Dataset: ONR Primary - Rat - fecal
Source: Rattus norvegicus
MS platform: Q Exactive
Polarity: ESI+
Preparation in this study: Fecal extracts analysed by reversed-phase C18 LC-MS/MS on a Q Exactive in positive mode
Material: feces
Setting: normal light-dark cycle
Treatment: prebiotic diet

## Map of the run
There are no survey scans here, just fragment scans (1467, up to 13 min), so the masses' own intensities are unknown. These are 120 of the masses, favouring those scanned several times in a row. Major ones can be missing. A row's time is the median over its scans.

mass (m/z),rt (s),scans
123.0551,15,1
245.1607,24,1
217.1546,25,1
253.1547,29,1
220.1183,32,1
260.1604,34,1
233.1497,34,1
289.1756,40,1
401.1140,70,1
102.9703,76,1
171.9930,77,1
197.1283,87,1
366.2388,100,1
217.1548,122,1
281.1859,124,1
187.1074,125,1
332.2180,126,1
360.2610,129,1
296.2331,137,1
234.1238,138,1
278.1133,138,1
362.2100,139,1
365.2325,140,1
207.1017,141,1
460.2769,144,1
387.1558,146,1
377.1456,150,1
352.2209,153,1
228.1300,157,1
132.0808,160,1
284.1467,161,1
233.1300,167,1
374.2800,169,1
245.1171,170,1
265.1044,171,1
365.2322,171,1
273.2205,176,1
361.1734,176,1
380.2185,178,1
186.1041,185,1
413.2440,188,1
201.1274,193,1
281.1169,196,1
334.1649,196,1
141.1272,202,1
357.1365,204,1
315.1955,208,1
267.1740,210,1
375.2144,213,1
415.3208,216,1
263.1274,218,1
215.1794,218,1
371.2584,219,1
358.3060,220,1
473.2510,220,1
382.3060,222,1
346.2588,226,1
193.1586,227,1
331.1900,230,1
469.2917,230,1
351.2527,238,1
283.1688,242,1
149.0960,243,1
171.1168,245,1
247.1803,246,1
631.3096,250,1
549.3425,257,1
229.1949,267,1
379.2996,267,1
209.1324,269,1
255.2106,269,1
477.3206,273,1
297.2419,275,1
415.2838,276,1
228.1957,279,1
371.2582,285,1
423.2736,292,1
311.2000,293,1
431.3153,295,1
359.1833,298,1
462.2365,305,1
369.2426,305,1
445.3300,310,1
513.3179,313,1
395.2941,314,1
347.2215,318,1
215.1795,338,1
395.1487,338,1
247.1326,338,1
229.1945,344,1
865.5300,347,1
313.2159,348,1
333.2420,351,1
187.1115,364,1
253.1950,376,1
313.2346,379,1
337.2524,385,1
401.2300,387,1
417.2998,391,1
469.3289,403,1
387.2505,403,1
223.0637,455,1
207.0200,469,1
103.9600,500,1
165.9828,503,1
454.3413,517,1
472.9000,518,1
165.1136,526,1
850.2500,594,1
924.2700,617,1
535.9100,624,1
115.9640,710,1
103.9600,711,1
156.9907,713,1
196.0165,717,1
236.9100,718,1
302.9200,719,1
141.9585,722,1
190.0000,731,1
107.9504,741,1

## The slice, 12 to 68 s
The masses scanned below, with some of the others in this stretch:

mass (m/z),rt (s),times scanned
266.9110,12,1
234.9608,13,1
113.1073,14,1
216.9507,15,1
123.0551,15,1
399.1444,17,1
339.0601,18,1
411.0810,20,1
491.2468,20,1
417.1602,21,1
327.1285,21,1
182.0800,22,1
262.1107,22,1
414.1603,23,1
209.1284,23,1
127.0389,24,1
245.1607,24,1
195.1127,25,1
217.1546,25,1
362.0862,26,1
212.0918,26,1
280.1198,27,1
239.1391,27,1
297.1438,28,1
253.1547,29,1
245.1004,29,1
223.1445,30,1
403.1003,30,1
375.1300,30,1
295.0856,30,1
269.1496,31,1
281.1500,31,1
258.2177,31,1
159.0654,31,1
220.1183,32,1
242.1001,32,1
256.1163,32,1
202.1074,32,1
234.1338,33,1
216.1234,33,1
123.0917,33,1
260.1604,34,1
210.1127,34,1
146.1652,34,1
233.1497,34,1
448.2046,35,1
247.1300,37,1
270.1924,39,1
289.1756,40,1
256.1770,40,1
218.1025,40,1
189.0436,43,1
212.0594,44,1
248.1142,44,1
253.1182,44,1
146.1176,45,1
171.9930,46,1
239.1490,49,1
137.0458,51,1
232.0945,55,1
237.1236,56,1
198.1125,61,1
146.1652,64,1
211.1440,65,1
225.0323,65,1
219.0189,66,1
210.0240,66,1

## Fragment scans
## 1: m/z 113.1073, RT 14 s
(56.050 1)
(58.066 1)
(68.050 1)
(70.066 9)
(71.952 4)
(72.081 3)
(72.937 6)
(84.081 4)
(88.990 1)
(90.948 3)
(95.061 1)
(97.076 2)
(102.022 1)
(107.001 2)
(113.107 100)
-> The ion is C6H13N2+. Confidence 0.93.
Annotated peaks:
  56.050: C3H6N+ (loss of C3H7N)
  58.066: C3H8N+ (loss of C3H5N)
  68.050: C4H6N+ (loss of C2H7N)
  70.066: C4H8N+ (loss of C2H5N)
  72.081: C4H10N+ (loss of C2H3N)
  84.081: C5H10N+ (loss of CH3N)
  97.076: C5H9N2+ (loss of CH4)
  113.107: precursor

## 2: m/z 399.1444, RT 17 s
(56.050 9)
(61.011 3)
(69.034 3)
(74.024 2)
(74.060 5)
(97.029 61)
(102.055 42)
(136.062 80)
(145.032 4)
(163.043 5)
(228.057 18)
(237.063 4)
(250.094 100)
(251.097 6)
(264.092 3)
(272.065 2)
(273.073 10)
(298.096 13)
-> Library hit: S-adenosyl-L-methionine; C15H22N6O5S; [M+H]+; C[S+](CCC(N)C(=O)[O-])CC1OC(n2cnc3c(N)ncnc32)C(O)C1O.
Annotated peaks:
  56.050: C3H6N+
  61.011: C2H5S+
  69.034: C4H5O+
  74.024: C2H4NO2+
  74.060: C3H8NO+
  97.029: C5H5O2+
  102.055: C4H8NO2+
  136.062: C5H6N5+ protonated adenine
  145.032: C6H9O2S+
  163.043: C6H11O3S+
  250.094: C10H12N5O3+ (piece *CC1OC(n2cnc3c(N)ncnc32)C(O)C1O)
  264.092: C11H14N5OS+ (loss of C4H9NO4)
  298.096: C11H16N5O3S+ (loss of C4H7NO2)

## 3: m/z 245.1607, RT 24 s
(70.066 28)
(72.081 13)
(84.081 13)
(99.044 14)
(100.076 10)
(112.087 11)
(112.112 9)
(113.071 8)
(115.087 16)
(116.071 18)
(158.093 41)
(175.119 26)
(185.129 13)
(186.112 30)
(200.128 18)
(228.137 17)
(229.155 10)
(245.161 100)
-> Level 3: C10H20N4O3 | [M+H]+ | C4:0 N-Acyl Arginine or isomer | CCCC(=O)NC(CCCN=C(N)N)C(=O)O.
Annotated peaks:
  70.066: C4H8N+ (loss of C6H13N3O3)
  72.081: C4H10N+ (loss of C6H11N3O3)
  100.076: C5H10NO+ (loss of C5H11N3O2)
  112.087: C5H10N3+ (loss of C5H11NO3)
  113.071: C5H9N2O+ (loss of C5H12N2O2)
  115.087: C5H11N2O+ (loss of C5H10N2O2)
  116.071: C5H10NO2+ (loss of C5H11N3O)
  158.093: C6H12N3O2+ (loss of C4H9NO)
  175.119: C6H15N4O2+ (loss of C4H6O)
  185.129: C9H17N2O2+ (loss of CH4N2O)
  186.112: C9H16NO3+ (loss of CH5N3)
  245.161: precursor

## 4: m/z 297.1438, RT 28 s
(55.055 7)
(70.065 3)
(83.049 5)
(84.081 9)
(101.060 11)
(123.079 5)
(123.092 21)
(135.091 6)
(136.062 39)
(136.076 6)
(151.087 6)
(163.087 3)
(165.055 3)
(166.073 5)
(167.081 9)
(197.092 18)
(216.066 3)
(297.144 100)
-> Precursor loses C6H10O4 to 151.087, C6H10O5 to 135.091. Fragments with one fitting formula: 151.087 C8H11N2O+, 136.062 C5H6N5+, 135.091 C8H11N2+, 123.092 C7H11N2+, 101.060 C5H9O2+, 84.081 C5H10N+, 83.049 C5H7O+, 70.065 C4H8N+, 55.055 C4H7+. Commonly read as 136.062 (protonated adenine), 84.081 (lysine or pipecolate immonium), though other structures fit. Formula: undetermined. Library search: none.

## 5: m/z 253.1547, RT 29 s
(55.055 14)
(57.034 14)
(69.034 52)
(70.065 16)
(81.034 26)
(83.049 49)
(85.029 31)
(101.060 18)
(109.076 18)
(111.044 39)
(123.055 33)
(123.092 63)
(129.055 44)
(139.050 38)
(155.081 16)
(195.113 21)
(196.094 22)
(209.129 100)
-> Ion formula probably C13H21N2O3+. This scan alone may not settle the call. Confidence 0.74.
Annotated peaks:
  55.055: C4H7+ (loss of C9H14N2O3)
  57.034: C3H5O+ (loss of C10H16N2O2)
  69.034: C4H5O+ (loss of C9H16N2O2)
  70.065: C4H8N+ (loss of C9H13NO3)
  81.034: C5H5O+ (loss of C8H16N2O2)
  83.049: C5H7O+ (loss of C8H14N2O2)
  85.029: C4H5O2+ (loss of C9H16N2O)
  101.060: C5H9O2+ (loss of C8H12N2O)
  109.076: C6H9N2+ (loss of C7H12O3)
  111.044: C6H7O2+ (loss of C7H14N2O)
  123.055: C6H7N2O+ (loss of C7H14O2)
  123.092: C7H11N2+ (loss of C6H10O3)
  129.055: C6H9O3+ (loss of C7H12N2)
  139.050: C6H7N2O2+ (loss of C7H14O)
  155.081: C7H11N2O2+ (loss of C6H10O)
  195.113: C10H15N2O2+ (loss of C3H6O)
  209.129: C11H17N2O2+ (loss of C2H4O)

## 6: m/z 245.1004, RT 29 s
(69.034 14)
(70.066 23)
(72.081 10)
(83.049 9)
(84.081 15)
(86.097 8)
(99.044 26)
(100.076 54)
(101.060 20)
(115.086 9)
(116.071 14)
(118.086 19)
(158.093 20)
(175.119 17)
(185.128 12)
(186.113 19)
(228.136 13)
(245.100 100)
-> Fragments with one fitting formula: 116.071 C5H10NO2+, 115.086 C5H11N2O+, 101.060 C5H9O2+, 100.076 C5H10NO+, 99.044 C5H7O2+, 86.097 C5H12N+, 84.081 C5H10N+, 83.049 C5H7O+, 72.081 C4H10N+, 70.066 C4H8N+, 69.034 C4H5O+. Commonly read as 86.097 (leucine or isoleucine immonium), 84.081 (lysine or pipecolate immonium), 70.066 (proline immonium), though other structures fit. Formula: undetermined. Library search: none.

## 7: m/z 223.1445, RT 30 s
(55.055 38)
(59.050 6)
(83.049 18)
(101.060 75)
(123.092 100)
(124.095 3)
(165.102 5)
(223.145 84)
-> Ion formula probably C12H19N2O2+. Confidence 0.84.
Annotated peaks:
  55.055: C4H7+ (loss of C8H12N2O2)
  59.050: C3H7O+ (loss of C9H12N2O)
  83.049: C5H7O+ (loss of C7H12N2O)
  101.060: C5H9O2+ (loss of C7H10N2)
  123.092: C7H11N2+ (loss of C5H8O2)
  165.102: C9H13N2O+ (loss of C3H6O)
  223.145: precursor

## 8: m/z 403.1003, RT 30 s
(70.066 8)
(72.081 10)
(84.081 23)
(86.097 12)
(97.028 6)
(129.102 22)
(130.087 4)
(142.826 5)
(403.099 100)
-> Fragments with one fitting formula: 130.087 C6H12NO2+, 129.102 C6H13N2O+, 97.028 C5H5O2+, 86.097 C5H12N+, 84.081 C5H10N+, 72.081 C4H10N+, 70.066 C4H8N+. Commonly read as 86.097 (leucine or isoleucine immonium), 84.081 (lysine or pipecolate immonium), 70.066 (proline immonium), though other structures fit. Formula: undetermined. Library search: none.

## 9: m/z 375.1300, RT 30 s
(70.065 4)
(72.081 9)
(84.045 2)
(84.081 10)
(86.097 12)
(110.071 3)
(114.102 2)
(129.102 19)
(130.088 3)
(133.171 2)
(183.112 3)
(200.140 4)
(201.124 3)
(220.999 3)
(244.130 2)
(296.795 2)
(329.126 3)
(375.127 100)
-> Precursor loses CH2O2 to 329.126. Fragments with one fitting formula: 129.102 C6H13N2O+, 114.102 C5H12N3+, 110.071 C5H8N3+, 86.097 C5H12N+, 84.081 C5H10N+, 84.045 C4H6NO+, 72.081 C4H10N+, 70.065 C4H8N+. Commonly read as 86.097 (leucine or isoleucine immonium), 84.081 (lysine or pipecolate immonium), 70.065 (proline immonium), though other structures fit. Formula: undetermined. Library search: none.

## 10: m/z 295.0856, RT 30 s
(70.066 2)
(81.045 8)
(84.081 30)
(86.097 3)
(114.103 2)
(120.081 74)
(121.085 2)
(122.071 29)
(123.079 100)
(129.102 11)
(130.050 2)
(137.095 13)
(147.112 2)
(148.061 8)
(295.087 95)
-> Ion C12H15N4O3S+, likely [M+H]+ of C12H14N4O3S; structure open. Confidence 0.71.
Annotated peaks:
  81.045: C4H5N2+
  84.081: C5H10N+
  120.081: C8H10N+ (loss of C4H5N3O3S)
  122.071: C6H8N3+ (loss of C6H7NO3S)
  123.079: C6H9N3+•
  137.095: C7H11N3+•
  295.087: precursor
Candidates for C12H14N4O3S [M+H]+, with the chance of each:
  Cc1ncc(Cn2c(C)c(CC(=O)O)sc2=O)c(N)n1 (in silico), p=0.13
  not listed, p=0.87

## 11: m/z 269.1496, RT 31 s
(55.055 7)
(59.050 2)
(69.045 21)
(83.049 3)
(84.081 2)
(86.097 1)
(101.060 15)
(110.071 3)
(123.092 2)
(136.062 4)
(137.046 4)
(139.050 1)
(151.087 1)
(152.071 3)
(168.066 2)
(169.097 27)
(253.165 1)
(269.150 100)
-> Ion formula probably C13H21N2O4+. This ion alone may not settle the call. Confidence 0.80.
Annotated peaks:
  55.055: C4H7+
  59.050: C3H7O+
  69.045: C3H5N2+
  83.049: C5H7O+ (loss of C8H14N2O3)
  84.081: C5H10N+ (loss of C8H11NO4)
  101.060: C5H9O2+ (loss of C8H12N2O2)
  123.092: C7H11N2+ (loss of C6H10O4)
  152.071: C8H10NO2+ (loss of C5H11NO2)
  168.066: C8H10NO3+ (loss of C5H11NO)
  169.097: C8H13N2O2+ (loss of C5H8O2)
  269.150: precursor

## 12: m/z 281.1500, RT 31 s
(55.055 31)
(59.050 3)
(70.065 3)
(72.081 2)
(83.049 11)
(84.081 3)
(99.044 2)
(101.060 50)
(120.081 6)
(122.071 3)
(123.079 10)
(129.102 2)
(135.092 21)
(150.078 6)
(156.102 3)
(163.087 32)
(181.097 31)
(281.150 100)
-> Ion formula probably C14H21N2O4+. This ion alone may not settle the call. Confidence 0.72.
Annotated peaks:
  55.055: C4H7+
  59.050: C3H7O+
  70.065: C4H8N+
  72.081: C4H10N+
  83.049: C5H7O+ (loss of C9H14N2O3)
  84.081: C5H10N+ (loss of C9H11NO4)
  99.044: C5H7O2+ (loss of C9H14N2O2)
  101.060: C5H9O2+ (loss of C9H12N2O2)
  120.081: C8H10N+ (loss of C6H11NO4)
  129.102: C6H13N2O+ (loss of C8H8O3)
  135.092: C8H11N2+ (loss of C6H10O4)
  156.102: C8H14NO2+ (loss of C6H7NO2)
  163.087: C9H11N2O+ (loss of C5H10O3)
  181.097: C9H13N2O2+ (loss of C5H8O2)
  281.150: precursor

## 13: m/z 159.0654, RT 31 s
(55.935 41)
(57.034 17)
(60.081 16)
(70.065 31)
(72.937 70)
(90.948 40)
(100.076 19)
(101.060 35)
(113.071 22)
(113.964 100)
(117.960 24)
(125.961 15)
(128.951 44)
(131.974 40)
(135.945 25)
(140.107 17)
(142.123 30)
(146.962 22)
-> Fragments with one fitting formula: 113.071 C5H9N2O+, 101.060 C5H9O2+, 57.034 C3H5O+. Formula: undetermined. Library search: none.

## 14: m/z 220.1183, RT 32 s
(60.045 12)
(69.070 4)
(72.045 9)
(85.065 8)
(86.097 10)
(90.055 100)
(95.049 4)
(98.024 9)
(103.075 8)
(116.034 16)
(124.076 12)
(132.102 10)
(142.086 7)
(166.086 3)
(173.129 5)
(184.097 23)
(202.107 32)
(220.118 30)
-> [M+H]+, C9H17NO5, CC(C)(CO)C(O)C(=O)NCCC(=O)O, pantothenic acid [level 2] Isomers are not excluded.
Annotated peaks:
  69.070: C5H9+ (loss of C4H9NO5)
  72.045: C3H6NO+ (loss of C6H12O4)
  85.065: C5H9O+ (loss of C4H9NO4)
  86.097: C5H12N+ (loss of C4H6O5)
  90.055: C3H8NO2+ (loss of C6H10O3)
  95.049: C6H7O+
  98.024: C4H4NO2+
  103.075: C5H11O2+ (piece *C(O)C(C)(C)CO)
  116.034: C4H6NO3+ (piece *C(=O)NCCC(=O)O)
  124.076: C7H10NO+
  142.086: C7H12NO2+ (loss of C2H6O3)
  166.086: C9H12NO2+ (loss of 3 H2O)
  184.097: C9H14NO3+ (loss of 2 H2O)
  202.107: C9H16NO4+ (loss of H2O)
  220.118: precursor

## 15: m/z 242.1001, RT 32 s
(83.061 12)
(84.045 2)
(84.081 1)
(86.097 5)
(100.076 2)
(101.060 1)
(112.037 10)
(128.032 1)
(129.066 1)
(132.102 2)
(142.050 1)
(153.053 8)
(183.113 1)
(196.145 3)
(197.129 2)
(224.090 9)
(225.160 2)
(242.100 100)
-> Elutes with scan 14, and together they fit one molecule, C9H17NO5, as [M+H]+ there and [M+Na]+ here. Likely pantothenic acid, CC(C)(CO)C(O)C(=O)NCCC(=O)O (C9H17NO5, [M+Na]+). Confidence 0.87. Likely class: Organooxygen compounds.
Annotated peaks:
  84.045: C4H6NO+ (loss of C5H11NaO4)
  84.081: C5H10N+ (loss of C4H7NaO5)
  86.097: C5H12N+ (loss of C4H5NaO5)
  100.076: C5H10NO+ (loss of C4H7NaO4)
  101.060: C5H9O2+ (loss of C4H8NNaO3)
  112.037: C3H7NNaO2+ (loss of C6H10O3)
  128.032: C3H7NNaO3+ (loss of C6H10O2)
  132.102: C6H14NO2+ (loss of C3H3NaO3)
  142.050: C6H8NO3+
  153.053: C6H10NaO3+ (loss of C3H7NO2)
  224.090: C9H15NNaO4+ (loss of H2O)
  242.100: precursor
Candidates for C9H17NO5 [M+Na]+, with the chance of each:
  pantothenic acid, CC(C)(CO)C(O)C(=O)NCCC(=O)O, p=0.87
  not listed, p=0.13

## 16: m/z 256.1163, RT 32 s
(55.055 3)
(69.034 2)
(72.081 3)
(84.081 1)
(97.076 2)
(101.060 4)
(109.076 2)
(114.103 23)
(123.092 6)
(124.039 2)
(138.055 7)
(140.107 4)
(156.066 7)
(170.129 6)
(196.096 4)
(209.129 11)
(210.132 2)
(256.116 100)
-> The ion is C10H19NNaO5+. This ion alone may not settle the call.

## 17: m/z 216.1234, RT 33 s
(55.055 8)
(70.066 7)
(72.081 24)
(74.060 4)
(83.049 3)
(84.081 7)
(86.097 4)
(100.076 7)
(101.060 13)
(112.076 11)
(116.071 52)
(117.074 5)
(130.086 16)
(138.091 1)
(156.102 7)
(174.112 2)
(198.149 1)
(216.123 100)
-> Ion formula probably C10H18NO4+. Confidence 0.87.
Annotated peaks:
  55.055: C4H7+ (loss of C6H11NO4)
  70.066: C4H8N+ (loss of C6H10O4)
  72.081: C4H10N+ (loss of C6H8O4)
  74.060: C3H8NO+ (loss of C7H10O3)
  83.049: C5H7O+ (loss of C5H11NO3)
  84.081: C5H10N+ (loss of C5H8O4)
  86.097: C5H12N+ (loss of C5H6O4)
  100.076: C5H10NO+ (loss of C5H8O3)
  101.060: C5H9O2+ (loss of C5H9NO2)
  112.076: C6H10NO+ (loss of C4H8O3)
  116.071: C5H10NO2+ (loss of C5H8O2)
  130.086: C6H12NO2+ (loss of C4H6O2)
  156.102: C8H14NO2+ (loss of C2H4O2)
  216.123: precursor
Candidates for C10H17NO4 [M+H]+, with the chance of each:
  CC(O)C(C)C(=O)N1CCCC1C(=O)O (in silico), p=0.07
  1-(2-hydroxy-3-methylbutanoyl)pyrrolidine-2-carboxylic acid, CC(C)C(O)C(=O)N1CCCC1C(=O)O, p=0.06
  3-hydroxypentanoyl proline, CCC(O)CC(=O)N1CCCC1C(=O)O (in silico), p=0.03
  not listed, p=0.84

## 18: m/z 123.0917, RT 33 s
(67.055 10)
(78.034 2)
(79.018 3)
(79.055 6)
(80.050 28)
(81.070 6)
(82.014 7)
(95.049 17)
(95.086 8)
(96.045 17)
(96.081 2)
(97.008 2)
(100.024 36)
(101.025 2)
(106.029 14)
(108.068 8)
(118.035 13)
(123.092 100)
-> Ion formula probably C7H11N2+. This scan alone may not settle the call.

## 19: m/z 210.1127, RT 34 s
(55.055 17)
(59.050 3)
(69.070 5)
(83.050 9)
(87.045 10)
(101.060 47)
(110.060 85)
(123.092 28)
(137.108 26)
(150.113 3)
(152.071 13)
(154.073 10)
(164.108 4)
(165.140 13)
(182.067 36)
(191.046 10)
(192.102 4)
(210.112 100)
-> Ion C11H16NO3+, likely [M+H]+ of C11H15NO3; structure open. Confidence 0.78.
Annotated peaks:
  55.055: C4H7+ (loss of C7H9NO3)
  59.050: C3H7O+ (loss of C8H9NO2)
  69.070: C5H9+ (loss of C6H7NO3)
  83.050: C5H7O+ (loss of C6H9NO2)
  87.045: C4H7O2+ (loss of C7H9NO)
  101.060: C5H9O2+ (loss of C6H7NO)
  110.060: C6H8NO+ (loss of C5H8O2)
  152.071: C8H10NO2+ (loss of C3H6O)
  164.108: C10H14NO+ (loss of CH2O2)
  192.102: C11H14NO2+ (loss of H2O)
  210.112: precursor

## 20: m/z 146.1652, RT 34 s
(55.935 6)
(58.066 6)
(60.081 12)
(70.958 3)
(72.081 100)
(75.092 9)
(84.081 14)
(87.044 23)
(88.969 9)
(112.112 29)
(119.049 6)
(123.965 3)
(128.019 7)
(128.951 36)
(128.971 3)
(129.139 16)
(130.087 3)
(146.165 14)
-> Likely spermidine, NCCCCNCCCN (C7H19N3, [M+H]+). Confidence 0.88.
Annotated peaks:
  58.066: C3H8N+ (loss of C4H12N2)
  60.081: C3H10N+ (loss of C4H10N2)
  72.081: C4H10N+ (piece *CCCCN)
  75.092: C3H11N2+ (loss of C4H9N)
  129.139: C7H17N2+ (loss of NH3)
  146.165: precursor
Candidates for C7H19N3 [M+H]+, with the chance of each:
  spermidine, NCCCCNCCCN, p=0.88
  not listed, p=0.12

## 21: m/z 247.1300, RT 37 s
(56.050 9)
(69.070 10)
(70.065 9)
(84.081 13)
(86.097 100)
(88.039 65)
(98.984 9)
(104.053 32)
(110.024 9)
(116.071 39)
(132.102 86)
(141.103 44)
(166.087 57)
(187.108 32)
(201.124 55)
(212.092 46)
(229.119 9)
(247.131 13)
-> Level 3: C10H18N2O5 | [M+H]+ | aspartylleucine or isomer | CC(C)CC(NC(=O)C(N)CC(=O)O)C(=O)O.
Annotated peaks:
  56.050: C3H6N+ (loss of C7H13NO5)
  69.070: C5H9+ (loss of C5H10N2O5)
  70.065: C4H8N+ (loss of C6H11NO5)
  84.081: C5H10N+ (loss of C5H9NO5)
  86.097: C5H12N+ (loss of C5H7NO5)
  88.039: C3H6NO2+ (loss of C7H13NO3)
  110.024: C5H4NO2+
  116.071: C5H10NO2+ (loss of C5H9NO3)
  132.102: C6H14NO2+ (loss of C4H5NO3)
  141.103: C7H13N2O+ (loss of C3H6O4)
  166.087: C9H12NO2+
  187.108: C8H15N2O3+ (loss of C2H4O2)
  201.124: C9H17N2O3+ (loss of CH2O2)
  212.092: C10H14NO4+ (loss of H2O + NH3)
  229.119: C10H17N2O4+ (loss of H2O)
  247.131: precursor

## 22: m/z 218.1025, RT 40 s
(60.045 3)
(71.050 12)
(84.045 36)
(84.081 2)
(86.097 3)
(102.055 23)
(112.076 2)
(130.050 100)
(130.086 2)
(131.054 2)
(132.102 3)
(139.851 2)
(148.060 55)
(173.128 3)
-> Ion C9H16NO5+, likely [M+H]+ of C9H15NO5; structure open. Confidence 0.99.
Annotated peaks:
  71.050: C4H7O+ (loss of C5H9NO4)
  84.045: C4H6NO+ (loss of C5H10O4)
  102.055: C4H8NO2+ (loss of C5H8O3)
  130.050: C5H8NO3+ (loss of C4H8O2)
  148.060: C5H10NO4+ (loss of C4H6O)
Candidates for C9H15NO5 [M+H]+, with the chance of each:
  2-(butanoylamino)pentanedioic acid, CCCC(=O)NC(CCC(=O)O)C(=O)O, p=0.44
  not listed, p=0.56

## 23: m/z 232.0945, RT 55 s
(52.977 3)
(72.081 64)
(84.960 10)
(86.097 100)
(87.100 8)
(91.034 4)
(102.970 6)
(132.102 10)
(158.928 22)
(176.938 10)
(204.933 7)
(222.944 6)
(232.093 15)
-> The ion is C11H15NNaO3+. This ion alone may not settle the call. Confidence 0.93.
Annotated peaks:
  72.081: C4H10N+ (loss of C7H5NaO3)
  86.097: C5H12N+ (loss of C6H3NaO3)
  232.093: precursor

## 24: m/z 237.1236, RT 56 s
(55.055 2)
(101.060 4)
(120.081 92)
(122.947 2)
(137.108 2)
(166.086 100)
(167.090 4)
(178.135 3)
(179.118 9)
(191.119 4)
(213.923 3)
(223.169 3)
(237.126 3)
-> Ion C12H17N2O3+, likely [M+H]+ of C12H16N2O3; structure open. Confidence 0.98.
Annotated peaks:
  120.081: C8H10N+ (loss of C4H7NO3)
  166.086: C9H12NO2+ (loss of C3H5NO)
  179.118: C10H15N2O+ (loss of C2H2O2)
  237.126: precursor
Candidates for C12H16N2O3 [M+H]+, with the chance of each:
  Ala-phe, CC(N)C(=O)NC(Cc1ccccc1)C(=O)O, p=0.15
  not listed, p=0.85

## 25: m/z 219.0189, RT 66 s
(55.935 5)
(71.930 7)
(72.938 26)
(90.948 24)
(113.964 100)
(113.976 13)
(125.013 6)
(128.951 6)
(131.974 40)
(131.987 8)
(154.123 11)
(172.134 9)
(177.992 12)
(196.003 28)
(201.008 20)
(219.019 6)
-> Probably not a sample metabolite as such: iron adduct ion, FeC6H13NO4+. Confidence 0.91.

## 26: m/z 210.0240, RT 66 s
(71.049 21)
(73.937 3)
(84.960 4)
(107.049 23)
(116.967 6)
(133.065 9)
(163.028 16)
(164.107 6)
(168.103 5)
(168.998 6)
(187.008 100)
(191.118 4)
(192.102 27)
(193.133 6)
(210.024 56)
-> Formula: undetermined. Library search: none.

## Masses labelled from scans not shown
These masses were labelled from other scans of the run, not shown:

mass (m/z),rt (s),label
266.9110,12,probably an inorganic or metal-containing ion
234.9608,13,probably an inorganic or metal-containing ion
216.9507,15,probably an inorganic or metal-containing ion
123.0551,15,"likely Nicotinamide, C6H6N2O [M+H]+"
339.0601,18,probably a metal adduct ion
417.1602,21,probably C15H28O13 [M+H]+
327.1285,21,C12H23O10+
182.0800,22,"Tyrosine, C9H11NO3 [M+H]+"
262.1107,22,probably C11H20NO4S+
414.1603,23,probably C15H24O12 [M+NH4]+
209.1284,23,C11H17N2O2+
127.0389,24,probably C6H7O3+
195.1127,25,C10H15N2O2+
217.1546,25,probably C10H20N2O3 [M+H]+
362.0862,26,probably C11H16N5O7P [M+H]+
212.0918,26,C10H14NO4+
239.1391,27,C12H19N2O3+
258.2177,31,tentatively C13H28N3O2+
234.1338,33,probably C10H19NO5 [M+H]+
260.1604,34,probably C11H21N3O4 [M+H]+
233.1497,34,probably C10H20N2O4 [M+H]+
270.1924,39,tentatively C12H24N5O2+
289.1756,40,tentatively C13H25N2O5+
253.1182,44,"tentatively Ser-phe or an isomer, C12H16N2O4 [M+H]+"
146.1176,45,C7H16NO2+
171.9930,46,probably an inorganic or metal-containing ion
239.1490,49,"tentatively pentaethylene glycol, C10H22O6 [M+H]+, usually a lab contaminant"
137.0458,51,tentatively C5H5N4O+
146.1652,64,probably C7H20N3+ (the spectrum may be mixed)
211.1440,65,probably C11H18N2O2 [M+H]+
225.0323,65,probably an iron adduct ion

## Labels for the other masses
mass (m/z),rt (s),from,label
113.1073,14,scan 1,C6H13N2+
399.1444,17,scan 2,"putatively S-adenosyl-L-methionine, C15H22N6O5S [M+H]+"
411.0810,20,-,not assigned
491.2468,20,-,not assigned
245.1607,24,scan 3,"tentatively C4:0 N-Acyl Arginine or an isomer, C10H20N4O3 [M+H]+"
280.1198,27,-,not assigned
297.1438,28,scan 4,not assigned
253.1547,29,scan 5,tentatively C13H21N2O3+
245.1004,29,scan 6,not assigned
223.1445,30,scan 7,tentatively C12H19N2O2+
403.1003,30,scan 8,not assigned
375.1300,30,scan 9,not assigned
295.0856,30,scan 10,probably C12H14N4O3S [M+H]+
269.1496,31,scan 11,tentatively C13H21N2O4+
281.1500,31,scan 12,tentatively C14H21N2O4+
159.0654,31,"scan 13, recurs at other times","not assigned (perhaps background, or a peak's tail)"
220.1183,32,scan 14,"putatively pantothenic acid, C9H17NO5 [M+H]+"
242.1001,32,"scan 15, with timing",probably [M+Na]+ of the molecule that gives 220.1183 (putatively pantothenic acid)
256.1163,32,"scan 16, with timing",probably [M+Na]+ of the molecule that gives 234.1338 (C10H19NO5)
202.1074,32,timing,probably [M+H-H2O]+ of the molecule that gives 220.1183 (putatively pantothenic acid)
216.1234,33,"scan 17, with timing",probably [M+H-NH3]+ of the molecule that gives 233.1497 (C10H20N2O4)
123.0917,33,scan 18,tentatively C7H11N2+
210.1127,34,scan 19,probably C11H15NO3 [M+H]+
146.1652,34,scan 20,"likely spermidine, C7H19N3 [M+H]+"
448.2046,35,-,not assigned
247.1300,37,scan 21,"tentatively aspartylleucine or an isomer, C10H18N2O5 [M+H]+"
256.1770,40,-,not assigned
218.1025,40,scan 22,probably C9H15NO5 [M+H]+
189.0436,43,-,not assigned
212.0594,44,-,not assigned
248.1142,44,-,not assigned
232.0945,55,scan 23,probably C11H15NNaO3+
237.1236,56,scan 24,probably C12H16N2O3 [M+H]+
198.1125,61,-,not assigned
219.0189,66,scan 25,probably an iron adduct ion
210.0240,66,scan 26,not assigned

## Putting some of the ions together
- At 32 s, 3 masses probably come from one molecule, putatively pantothenic acid (C9H17NO5): 220.1183 [M+H]+, 242.1001 [M+Na]+ and 202.1074 [M+H-H2O]+.
- At 33 s, 2 masses probably come from one molecule, C10H19NO5: 234.1338 [M+H]+ and 256.1163 [M+Na]+.
- At 34 s, 2 masses probably come from one molecule, C10H20N2O4: 233.1497 [M+H]+ and 216.1234 [M+H-NH3]+.